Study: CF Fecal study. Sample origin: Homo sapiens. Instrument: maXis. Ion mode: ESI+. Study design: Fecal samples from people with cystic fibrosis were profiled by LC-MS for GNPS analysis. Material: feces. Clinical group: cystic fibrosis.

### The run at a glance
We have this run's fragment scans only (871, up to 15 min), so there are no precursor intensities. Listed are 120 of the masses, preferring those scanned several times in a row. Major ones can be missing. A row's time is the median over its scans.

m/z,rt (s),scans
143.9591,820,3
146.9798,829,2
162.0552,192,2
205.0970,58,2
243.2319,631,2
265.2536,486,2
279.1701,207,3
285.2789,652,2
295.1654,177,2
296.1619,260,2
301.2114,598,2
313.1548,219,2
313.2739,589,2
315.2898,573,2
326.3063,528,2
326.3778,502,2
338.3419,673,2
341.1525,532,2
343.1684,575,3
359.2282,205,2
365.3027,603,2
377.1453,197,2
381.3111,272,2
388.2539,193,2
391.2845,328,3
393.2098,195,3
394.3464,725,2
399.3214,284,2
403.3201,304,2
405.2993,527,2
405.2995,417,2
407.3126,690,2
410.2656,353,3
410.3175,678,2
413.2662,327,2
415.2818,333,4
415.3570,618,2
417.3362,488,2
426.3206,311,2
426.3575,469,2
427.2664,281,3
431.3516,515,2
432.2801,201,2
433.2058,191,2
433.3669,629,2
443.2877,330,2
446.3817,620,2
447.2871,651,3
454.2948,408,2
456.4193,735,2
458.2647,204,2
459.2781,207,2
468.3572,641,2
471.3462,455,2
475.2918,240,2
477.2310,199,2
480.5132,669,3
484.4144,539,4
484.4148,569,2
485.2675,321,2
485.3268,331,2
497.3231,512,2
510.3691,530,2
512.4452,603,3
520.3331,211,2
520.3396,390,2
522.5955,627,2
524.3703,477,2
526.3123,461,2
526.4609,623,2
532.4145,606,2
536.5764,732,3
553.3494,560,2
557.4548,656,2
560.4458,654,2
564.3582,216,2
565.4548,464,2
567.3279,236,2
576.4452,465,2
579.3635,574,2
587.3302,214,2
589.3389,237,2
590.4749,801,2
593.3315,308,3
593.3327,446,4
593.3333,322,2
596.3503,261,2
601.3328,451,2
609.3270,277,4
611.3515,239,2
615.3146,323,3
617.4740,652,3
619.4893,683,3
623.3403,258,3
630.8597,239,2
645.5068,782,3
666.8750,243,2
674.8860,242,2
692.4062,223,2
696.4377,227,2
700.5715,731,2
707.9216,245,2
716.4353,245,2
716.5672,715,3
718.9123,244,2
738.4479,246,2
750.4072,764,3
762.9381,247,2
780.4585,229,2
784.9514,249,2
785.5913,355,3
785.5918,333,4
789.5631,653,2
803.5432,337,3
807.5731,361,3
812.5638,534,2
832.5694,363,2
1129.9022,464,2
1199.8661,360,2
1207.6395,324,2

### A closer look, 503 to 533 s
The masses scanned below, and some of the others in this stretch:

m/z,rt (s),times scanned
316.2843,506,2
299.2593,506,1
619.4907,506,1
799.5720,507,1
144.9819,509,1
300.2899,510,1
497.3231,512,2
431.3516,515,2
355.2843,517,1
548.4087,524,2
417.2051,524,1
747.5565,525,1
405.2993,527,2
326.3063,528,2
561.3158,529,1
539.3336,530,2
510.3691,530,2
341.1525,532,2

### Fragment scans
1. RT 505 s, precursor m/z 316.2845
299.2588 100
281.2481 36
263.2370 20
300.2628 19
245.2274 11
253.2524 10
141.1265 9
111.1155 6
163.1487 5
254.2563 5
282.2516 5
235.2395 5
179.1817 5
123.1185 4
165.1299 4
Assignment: Likely formula C18H34O3 ([M+NH4]+, ion C18H38NO3+). Likely class: Fatty Acyls.
Peaks:
m/z 299.2588 C18H35O3+ (loss of NH3)
m/z 281.2481 C18H33O2+ (loss of H2O + NH3)
m/z 263.2370 C18H31O+ (loss of 2 H2O + NH3)
m/z 253.2524 C17H33O+ (loss of CH5NO2)
m/z 245.2274 C18H29+
m/z 163.1487 C12H19+
m/z 141.1265 C9H17O+ (loss of C9H21NO2)
Candidates for C18H34O3 [M+NH4]+, with the chance of each:
10-Oxooctadecanoic acid, CCCCCCCCC(=O)CCCCCCCCC(=O)O (28%)
FA 18:1+1O, CCCCCCCCC1OC1CCCCCCCC(=O)O (5%)
not listed (67%)

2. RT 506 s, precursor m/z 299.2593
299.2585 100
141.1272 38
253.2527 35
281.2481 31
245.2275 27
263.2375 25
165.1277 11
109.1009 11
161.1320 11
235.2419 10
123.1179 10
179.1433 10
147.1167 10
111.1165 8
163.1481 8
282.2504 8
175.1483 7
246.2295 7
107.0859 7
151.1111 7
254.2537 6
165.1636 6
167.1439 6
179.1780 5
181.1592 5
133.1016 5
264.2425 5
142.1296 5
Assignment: Ion formula C18H35O3+; adduct and structure open.
Peaks:
m/z 299.2585 C18H35O3+ (precursor)
m/z 281.2481 C18H33O2+ (loss of H2O)
m/z 263.2375 C18H31O+ (loss of 2 H2O)
m/z 253.2527 C17H33O+ (loss of CH2O2)
m/z 245.2275 C18H29+ (loss of 3 H2O)
m/z 235.2419 C17H31+ (loss of CH2O2 + H2O)
m/z 181.1592 C12H21O+ (loss of C6H14O2)
m/z 167.1439 C11H19O+ (loss of C7H16O2)
m/z 165.1636 C12H21+ (loss of C6H14O3)
m/z 163.1481 C12H19+
m/z 161.1320 C12H17+
m/z 151.1111 C10H15O+
m/z 147.1167 C11H15+
m/z 141.1272 C9H17O+ (loss of C9H18O2)
m/z 133.1016 C10H13+
m/z 111.1165 C8H15+ (loss of C10H20O3)
m/z 109.1009 C8H13+ (loss of C10H22O3)
m/z 107.0859 C8H11+

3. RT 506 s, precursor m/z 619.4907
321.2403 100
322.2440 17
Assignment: Comes out with scan 1, and the two masses fit one molecule, C18H34O3, as [M+NH4]+ there and [2M+Na]+ here. That would make the ion C36H68NaO6+.
Peaks:
m/z 321.2403 C18H34NaO3+

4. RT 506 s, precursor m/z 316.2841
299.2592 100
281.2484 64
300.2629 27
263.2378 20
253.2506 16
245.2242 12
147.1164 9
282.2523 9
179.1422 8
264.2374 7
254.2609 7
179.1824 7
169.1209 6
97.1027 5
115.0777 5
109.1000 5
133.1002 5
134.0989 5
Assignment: Tentative composition C18H38NO3+. Another ion of the same compound would help confirm this.
Peaks:
m/z 299.2592 C18H35O3+ (loss of NH3)
m/z 281.2484 C18H33O2+ (loss of H2O + NH3)
m/z 263.2378 C18H31O+ (loss of 2 H2O + NH3)
m/z 147.1164 C11H15+
m/z 133.1002 C10H13+

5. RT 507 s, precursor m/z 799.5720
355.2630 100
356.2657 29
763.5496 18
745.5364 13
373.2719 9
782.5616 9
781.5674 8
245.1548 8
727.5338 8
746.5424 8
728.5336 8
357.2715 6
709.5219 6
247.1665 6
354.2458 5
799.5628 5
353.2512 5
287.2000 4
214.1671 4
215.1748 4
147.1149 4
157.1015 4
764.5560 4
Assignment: [M+H]+ of C48H78O9; a weak lead is CC(CCC(=O)OC1CCC2(C)C(C1)CC(O)C1C2CC(O)C2(C)C(C(C)CCC(=O)O)CCC12)C1CCC2C3C(O)CC4CC(O)CCC4(C)C3CC(O)C12C or something close to it. This scan alone may not settle the call.
Peaks:
m/z 799.5628 C48H79O9+ (precursor)
m/z 763.5496 C48H75O7+ (loss of 2 H2O)
m/z 745.5364 C48H73O6+ (loss of 3 H2O)
m/z 373.2719 C24H37O3+
m/z 355.2630 C24H35O2+
m/z 287.2000 C19H27O2+
m/z 157.1015 C12H13+
Candidates for C48H78O9 [M+H]+, with the chance of each:
CC(CCC(=O)OC1CCC2(C)C(C1)CC(O)C1C2CC(O)C2(C)C(C(C)CCC(=O)O)CCC12)C1CCC2C3C(O)CC4CC(O)CCC4(C)C3CC(O)C12C (28%)
CC(CCC(=O)OC(=O)CCC(C)C1CCC2C3C(O)CC4CC(O)CCC4(C)C3CC(O)C12C)C1CCC2C3C(O)CC4CC(O)CCC4(C)C3CC(O)C12C (23%)
not listed (49%)

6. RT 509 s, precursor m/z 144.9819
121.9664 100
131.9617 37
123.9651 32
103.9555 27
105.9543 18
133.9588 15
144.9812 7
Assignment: Reads as inorganic or metal-containing ion.

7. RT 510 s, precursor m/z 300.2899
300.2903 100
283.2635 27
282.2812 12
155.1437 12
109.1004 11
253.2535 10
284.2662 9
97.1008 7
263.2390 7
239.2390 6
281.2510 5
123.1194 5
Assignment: Ion formula C18H38NO2+; adduct and structure open. This scan alone may not settle the call.
Peaks:
m/z 300.2903 C18H38NO2+ (precursor)
m/z 283.2635 C18H35O2+ (loss of NH3)
m/z 253.2535 C17H33O+ (loss of CH5NO)
m/z 155.1437 C10H19O+ (loss of C8H19NO)
m/z 109.1004 C8H13+
m/z 97.1008 C7H13+

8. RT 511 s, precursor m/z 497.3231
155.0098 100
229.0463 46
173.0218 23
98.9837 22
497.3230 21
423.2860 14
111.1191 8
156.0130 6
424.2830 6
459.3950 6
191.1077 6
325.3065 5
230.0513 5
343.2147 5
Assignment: [M+H]+ of LPG O-18:1, C24H49O8P.
Peaks:
m/z 497.3230 C24H50O8P+ (precursor)
m/z 423.2860 C21H44O6P+ (loss of C3H6O2)
m/z 229.0463 C6H14O7P+
m/z 173.0218 C3H10O6P+
m/z 155.0098 C3H8O5P+
m/z 98.9837 H4O4P+

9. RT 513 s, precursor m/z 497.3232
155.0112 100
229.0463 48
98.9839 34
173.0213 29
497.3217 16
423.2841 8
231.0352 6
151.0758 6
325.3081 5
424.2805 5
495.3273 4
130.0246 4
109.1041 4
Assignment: Likely the lipid LPG O-18:1 (C24H49O8P, [M+H]+).
Peaks:
m/z 497.3217 C24H50O8P+ (precursor)
m/z 229.0463 C6H14O7P+
m/z 173.0213 C3H10O6P+
m/z 155.0112 C3H8O5P+
m/z 151.0758 C9H11O2+
m/z 98.9839 H4O4P+

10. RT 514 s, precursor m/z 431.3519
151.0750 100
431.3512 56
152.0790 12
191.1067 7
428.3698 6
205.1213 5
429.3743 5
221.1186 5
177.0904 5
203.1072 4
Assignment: Ion formula C28H47O3+; adduct and structure open. Likely class: Prenol lipids.
Peaks:
m/z 431.3512 C28H47O3+ (precursor)
m/z 205.1213 C13H17O2+
m/z 203.1072 C13H15O2+
m/z 191.1067 C12H15O2+
m/z 177.0904 C11H13O2+
m/z 151.0750 C9H11O2+

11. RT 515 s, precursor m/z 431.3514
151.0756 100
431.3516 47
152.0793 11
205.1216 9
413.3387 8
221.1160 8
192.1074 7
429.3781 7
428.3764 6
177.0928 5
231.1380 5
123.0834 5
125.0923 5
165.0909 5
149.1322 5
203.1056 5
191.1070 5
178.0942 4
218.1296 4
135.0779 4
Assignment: Likely formula C28H46O3 ([M+H]+, ion C28H47O3+). Likely class: Prenol lipids.
Peaks:
m/z 431.3516 C28H47O3+ (precursor)
m/z 231.1380 C15H19O2+
m/z 221.1160 C13H17O3+
m/z 205.1216 C13H17O2+
m/z 203.1056 C13H15O2+
m/z 191.1070 C12H15O2+
m/z 165.0909 C10H13O2+
m/z 151.0756 C9H11O2+
m/z 149.1322 C11H17+
Candidates for C28H46O3 [M+H]+, with the chance of each:
Cc1c(O)cc2c(c1C)OC(C)(C(=O)CCC(C)CCCC(C)CCCC(C)C)CC2 (in silico) (8%)
Cc1c(O)cc2c(c1C)OC(C)(CCCC(C)CCCC(C)CCCC(C)C)CC2=O (4%)
not listed (88%)

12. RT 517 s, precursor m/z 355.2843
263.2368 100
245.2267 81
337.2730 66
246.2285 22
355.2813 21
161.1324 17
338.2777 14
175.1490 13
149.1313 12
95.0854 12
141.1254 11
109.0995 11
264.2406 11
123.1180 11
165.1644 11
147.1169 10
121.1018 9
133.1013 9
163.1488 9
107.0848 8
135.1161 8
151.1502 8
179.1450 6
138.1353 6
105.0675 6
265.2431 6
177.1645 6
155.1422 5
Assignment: Likely formula C21H38O4 ([M+H]+, ion C21H39O4+). Likely class: Fatty Acyls.
Peaks:
m/z 355.2813 C21H39O4+ (precursor)
m/z 337.2730 C21H37O3+ (loss of H2O)
m/z 263.2368 C18H31O+ (loss of C3H8O3)
m/z 245.2267 C18H29+
m/z 177.1645 C13H21+ (loss of C8H18O4)
m/z 175.1490 C13H19+
m/z 165.1644 C12H21+ (loss of C9H18O4)
m/z 163.1488 C12H19+ (loss of C9H20O4)
m/z 161.1324 C12H17+
m/z 155.1422 C10H19O+
m/z 147.1169 C11H15+
m/z 135.1161 C10H15+
m/z 133.1013 C10H13+
m/z 121.1018 C9H13+
m/z 107.0848 C8H11+
m/z 95.0854 C7H11+

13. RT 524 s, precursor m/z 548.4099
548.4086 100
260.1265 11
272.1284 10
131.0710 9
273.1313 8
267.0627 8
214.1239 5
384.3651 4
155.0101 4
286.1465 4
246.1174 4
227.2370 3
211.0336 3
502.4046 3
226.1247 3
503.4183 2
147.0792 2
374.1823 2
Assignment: Neutral losses: CH2O2 to 502.4046. Small ions: 131.0710 C6H11O3+.

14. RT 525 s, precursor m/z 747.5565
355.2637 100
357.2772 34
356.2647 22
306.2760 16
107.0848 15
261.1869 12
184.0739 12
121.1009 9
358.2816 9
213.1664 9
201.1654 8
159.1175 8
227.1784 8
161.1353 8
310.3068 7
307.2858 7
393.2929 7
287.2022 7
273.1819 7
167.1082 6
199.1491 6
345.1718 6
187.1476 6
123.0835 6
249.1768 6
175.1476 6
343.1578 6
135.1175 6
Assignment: Tentative composition C48H75O6+.
Peaks:
m/z 357.2772 C24H37O2+
m/z 355.2637 C24H35O2+
m/z 227.1784 C17H23+
m/z 187.1476 C14H19+
m/z 175.1476 C13H19+
m/z 159.1175 C12H15+
m/z 135.1175 C10H15+
m/z 121.1009 C9H13+
m/z 107.0848 C8H11+

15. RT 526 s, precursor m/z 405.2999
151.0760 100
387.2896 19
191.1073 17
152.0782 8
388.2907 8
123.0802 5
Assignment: Likely formula C25H40O4 ([M+H]+, ion C25H41O4+). Likely class: Prenol lipids.
Peaks:
m/z 387.2896 C25H39O3+ (loss of H2O)
m/z 191.1073 C12H15O2+
m/z 151.0760 C9H11O2+
m/z 123.0802 C8H11O+
Candidates for C25H40O4 [M+H]+, with the chance of each:
11'-Carboxy-gamma-chromanol, Cc1c(O)cc2c(c1C)OC(C)(CCCC(C)CCCC(C)CCC(=O)O)CC2 (56%)
not listed (44%)

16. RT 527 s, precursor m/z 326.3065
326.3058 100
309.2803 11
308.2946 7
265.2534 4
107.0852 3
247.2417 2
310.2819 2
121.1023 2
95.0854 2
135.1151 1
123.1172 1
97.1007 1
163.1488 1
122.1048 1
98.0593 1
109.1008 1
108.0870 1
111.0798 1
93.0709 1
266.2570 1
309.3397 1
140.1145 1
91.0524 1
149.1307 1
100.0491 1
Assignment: Ion formula C20H40NO2+; adduct and structure open. Likely class: Organonitrogen compounds.
Peaks:
m/z 326.3058 C20H40NO2+ (precursor)
m/z 308.2946 C20H38NO+ (loss of H2O)
m/z 265.2534 C18H33O+ (loss of C2H7NO)
m/z 247.2417 C18H31+
m/z 163.1488 C12H19+
m/z 123.1172 C9H15+
m/z 111.0798 C7H11O+
m/z 109.1008 C8H13+
m/z 107.0852 C8H11+
m/z 98.0593 C5H8NO+
m/z 97.1007 C7H13+
m/z 95.0854 C7H11+

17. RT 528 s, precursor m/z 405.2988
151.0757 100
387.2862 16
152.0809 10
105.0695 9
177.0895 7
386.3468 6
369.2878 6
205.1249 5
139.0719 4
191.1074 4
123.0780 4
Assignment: Likely formula C25H40O4 ([M+H]+, ion C25H41O4+). This scan alone may not settle the call.
Peaks:
m/z 191.1074 C12H15O2+
m/z 151.0757 C9H11O2+
m/z 105.0695 C8H9+

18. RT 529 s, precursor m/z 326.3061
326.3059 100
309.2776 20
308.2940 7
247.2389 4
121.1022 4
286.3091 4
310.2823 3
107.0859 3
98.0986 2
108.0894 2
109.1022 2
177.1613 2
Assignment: A weak lead: NAE 18:1, C20H39NO2, [M+H]+.
Peaks:
m/z 326.3059 C20H40NO2+ (precursor)
m/z 309.2776 C20H37O2+ (loss of NH3)
m/z 308.2940 C20H38NO+ (loss of H2O)
m/z 107.0859 C8H11+

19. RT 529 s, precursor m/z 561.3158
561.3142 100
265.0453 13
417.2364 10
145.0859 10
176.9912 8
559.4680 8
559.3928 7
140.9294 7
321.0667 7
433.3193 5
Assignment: Tentative composition C26H51NaO9P+.
Peaks:
m/z 561.3142 C26H51NaO9P+ (precursor)
m/z 417.2364 C19H39NaO6P+ (loss of C7H12O3)
m/z 265.0453 C7H15NaO7P+
m/z 145.0859 C7H13O3+

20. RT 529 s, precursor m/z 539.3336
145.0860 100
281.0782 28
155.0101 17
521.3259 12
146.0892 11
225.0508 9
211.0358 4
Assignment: Tentative composition C26H52O9P+.
Peaks:
m/z 521.3259 C26H50O8P+ (loss of H2O)
m/z 281.0782 C10H18O7P+
m/z 211.0358 C6H12O6P+
m/z 155.0101 C3H8O5P+
m/z 145.0860 C7H13O3+

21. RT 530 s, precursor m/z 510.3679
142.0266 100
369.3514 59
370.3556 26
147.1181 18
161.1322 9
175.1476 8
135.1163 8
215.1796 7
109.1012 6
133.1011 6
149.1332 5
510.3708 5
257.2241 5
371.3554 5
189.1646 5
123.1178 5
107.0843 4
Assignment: C29H52NO4P, [M+H]+: CC(C)CCCC(C)C1CCC2C3CC=C4CC(OP(=O)(O)OCCN)CCC4(C)C3CCC12C or an isomer (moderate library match).
Peaks:
m/z 510.3708 C29H53NO4P+ (precursor)
m/z 369.3514 C27H45+ (loss of C2H8NO4P)
m/z 215.1796 C16H23+
m/z 175.1476 C13H19+
m/z 161.1322 C12H17+
m/z 149.1332 C11H17+
m/z 142.0266 C2H9NO4P+
m/z 135.1163 C10H15+
m/z 133.1011 C10H13+
m/z 109.1012 C8H13+

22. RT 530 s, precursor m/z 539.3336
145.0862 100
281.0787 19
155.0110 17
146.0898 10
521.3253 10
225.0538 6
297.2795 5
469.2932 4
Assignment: Tentative composition C26H52O9P+.
Peaks:
m/z 521.3253 C26H50O8P+ (loss of H2O)
m/z 469.2932 C22H46O8P+ (loss of C4H6O)
m/z 297.2795 C19H37O2+
m/z 281.0787 C10H18O7P+
m/z 155.0110 C3H8O5P+
m/z 145.0862 C7H13O3+

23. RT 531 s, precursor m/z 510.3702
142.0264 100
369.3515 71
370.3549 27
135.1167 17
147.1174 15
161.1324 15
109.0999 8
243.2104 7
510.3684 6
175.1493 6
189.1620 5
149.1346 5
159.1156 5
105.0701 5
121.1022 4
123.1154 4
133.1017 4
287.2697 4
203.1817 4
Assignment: Level 3: C29H52NO4P | [M+H]+ | CC(C)CCCC(C)C1CCC2C3CC=C4CC(OP(=O)(O)OCCN)CCC4(C)C3CCC12C or isomer.
Peaks:
m/z 510.3684 C29H53NO4P+ (precursor)
m/z 369.3515 C27H45+ (loss of C2H8NO4P)
m/z 243.2104 C18H27+
m/z 161.1324 C12H17+
m/z 147.1174 C11H15+
m/z 142.0264 C2H9NO4P+
m/z 135.1167 C10H15+
m/z 133.1017 C10H13+
m/z 105.0701 C8H9+

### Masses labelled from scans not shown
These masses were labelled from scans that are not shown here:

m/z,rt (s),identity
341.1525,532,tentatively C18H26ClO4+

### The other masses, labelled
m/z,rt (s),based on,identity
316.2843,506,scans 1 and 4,probably C18H34O3 [M+NH4]+
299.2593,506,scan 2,C18H35O3+
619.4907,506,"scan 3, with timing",probably [2M+Na]+ of the molecule that gives 316.2843 (C18H34O3)
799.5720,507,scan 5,"tentatively CC(CCC(=O)OC1CCC2(C)C(C1)CC(O)C1C2CC(O)C2(C)C(C(C)CCC(=O)O)CCC12)C1CCC2C3C(O)CC4CC(O)CCC4(C)C3CC(O)C12C or an isomer, C48H78O9 [M+H]+"
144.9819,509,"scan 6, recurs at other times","probably an inorganic or metal-containing ion (perhaps background, or a peak's tail)"
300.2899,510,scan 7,probably C18H38NO2+
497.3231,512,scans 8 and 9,"LPG O-18:1, C24H49O8P [M+H]+"
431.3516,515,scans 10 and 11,probably C28H46O3 [M+H]+
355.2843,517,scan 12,probably C21H38O4 [M+H]+
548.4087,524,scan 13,unassigned
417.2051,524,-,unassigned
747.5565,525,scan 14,tentatively C48H75O6+
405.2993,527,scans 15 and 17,probably C25H40O4 [M+H]+
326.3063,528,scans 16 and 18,"tentatively NAE 18:1, C20H39NO2 [M+H]+"
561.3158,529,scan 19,tentatively C26H51NaO9P+
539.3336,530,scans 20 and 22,tentatively C26H52O9P+
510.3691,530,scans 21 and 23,"tentatively CC(C)CCCC(C)C1CCC2C3CC=C4CC(OP(=O)(O)OCCN)CCC4(C)C3CCC12C or an isomer, C29H52NO4P [M+H]+"

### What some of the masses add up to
- At 506 s, 2 masses probably come from one molecule, C18H34O3: 316.2843 [M+NH4]+ and 619.4907 [2M+Na]+.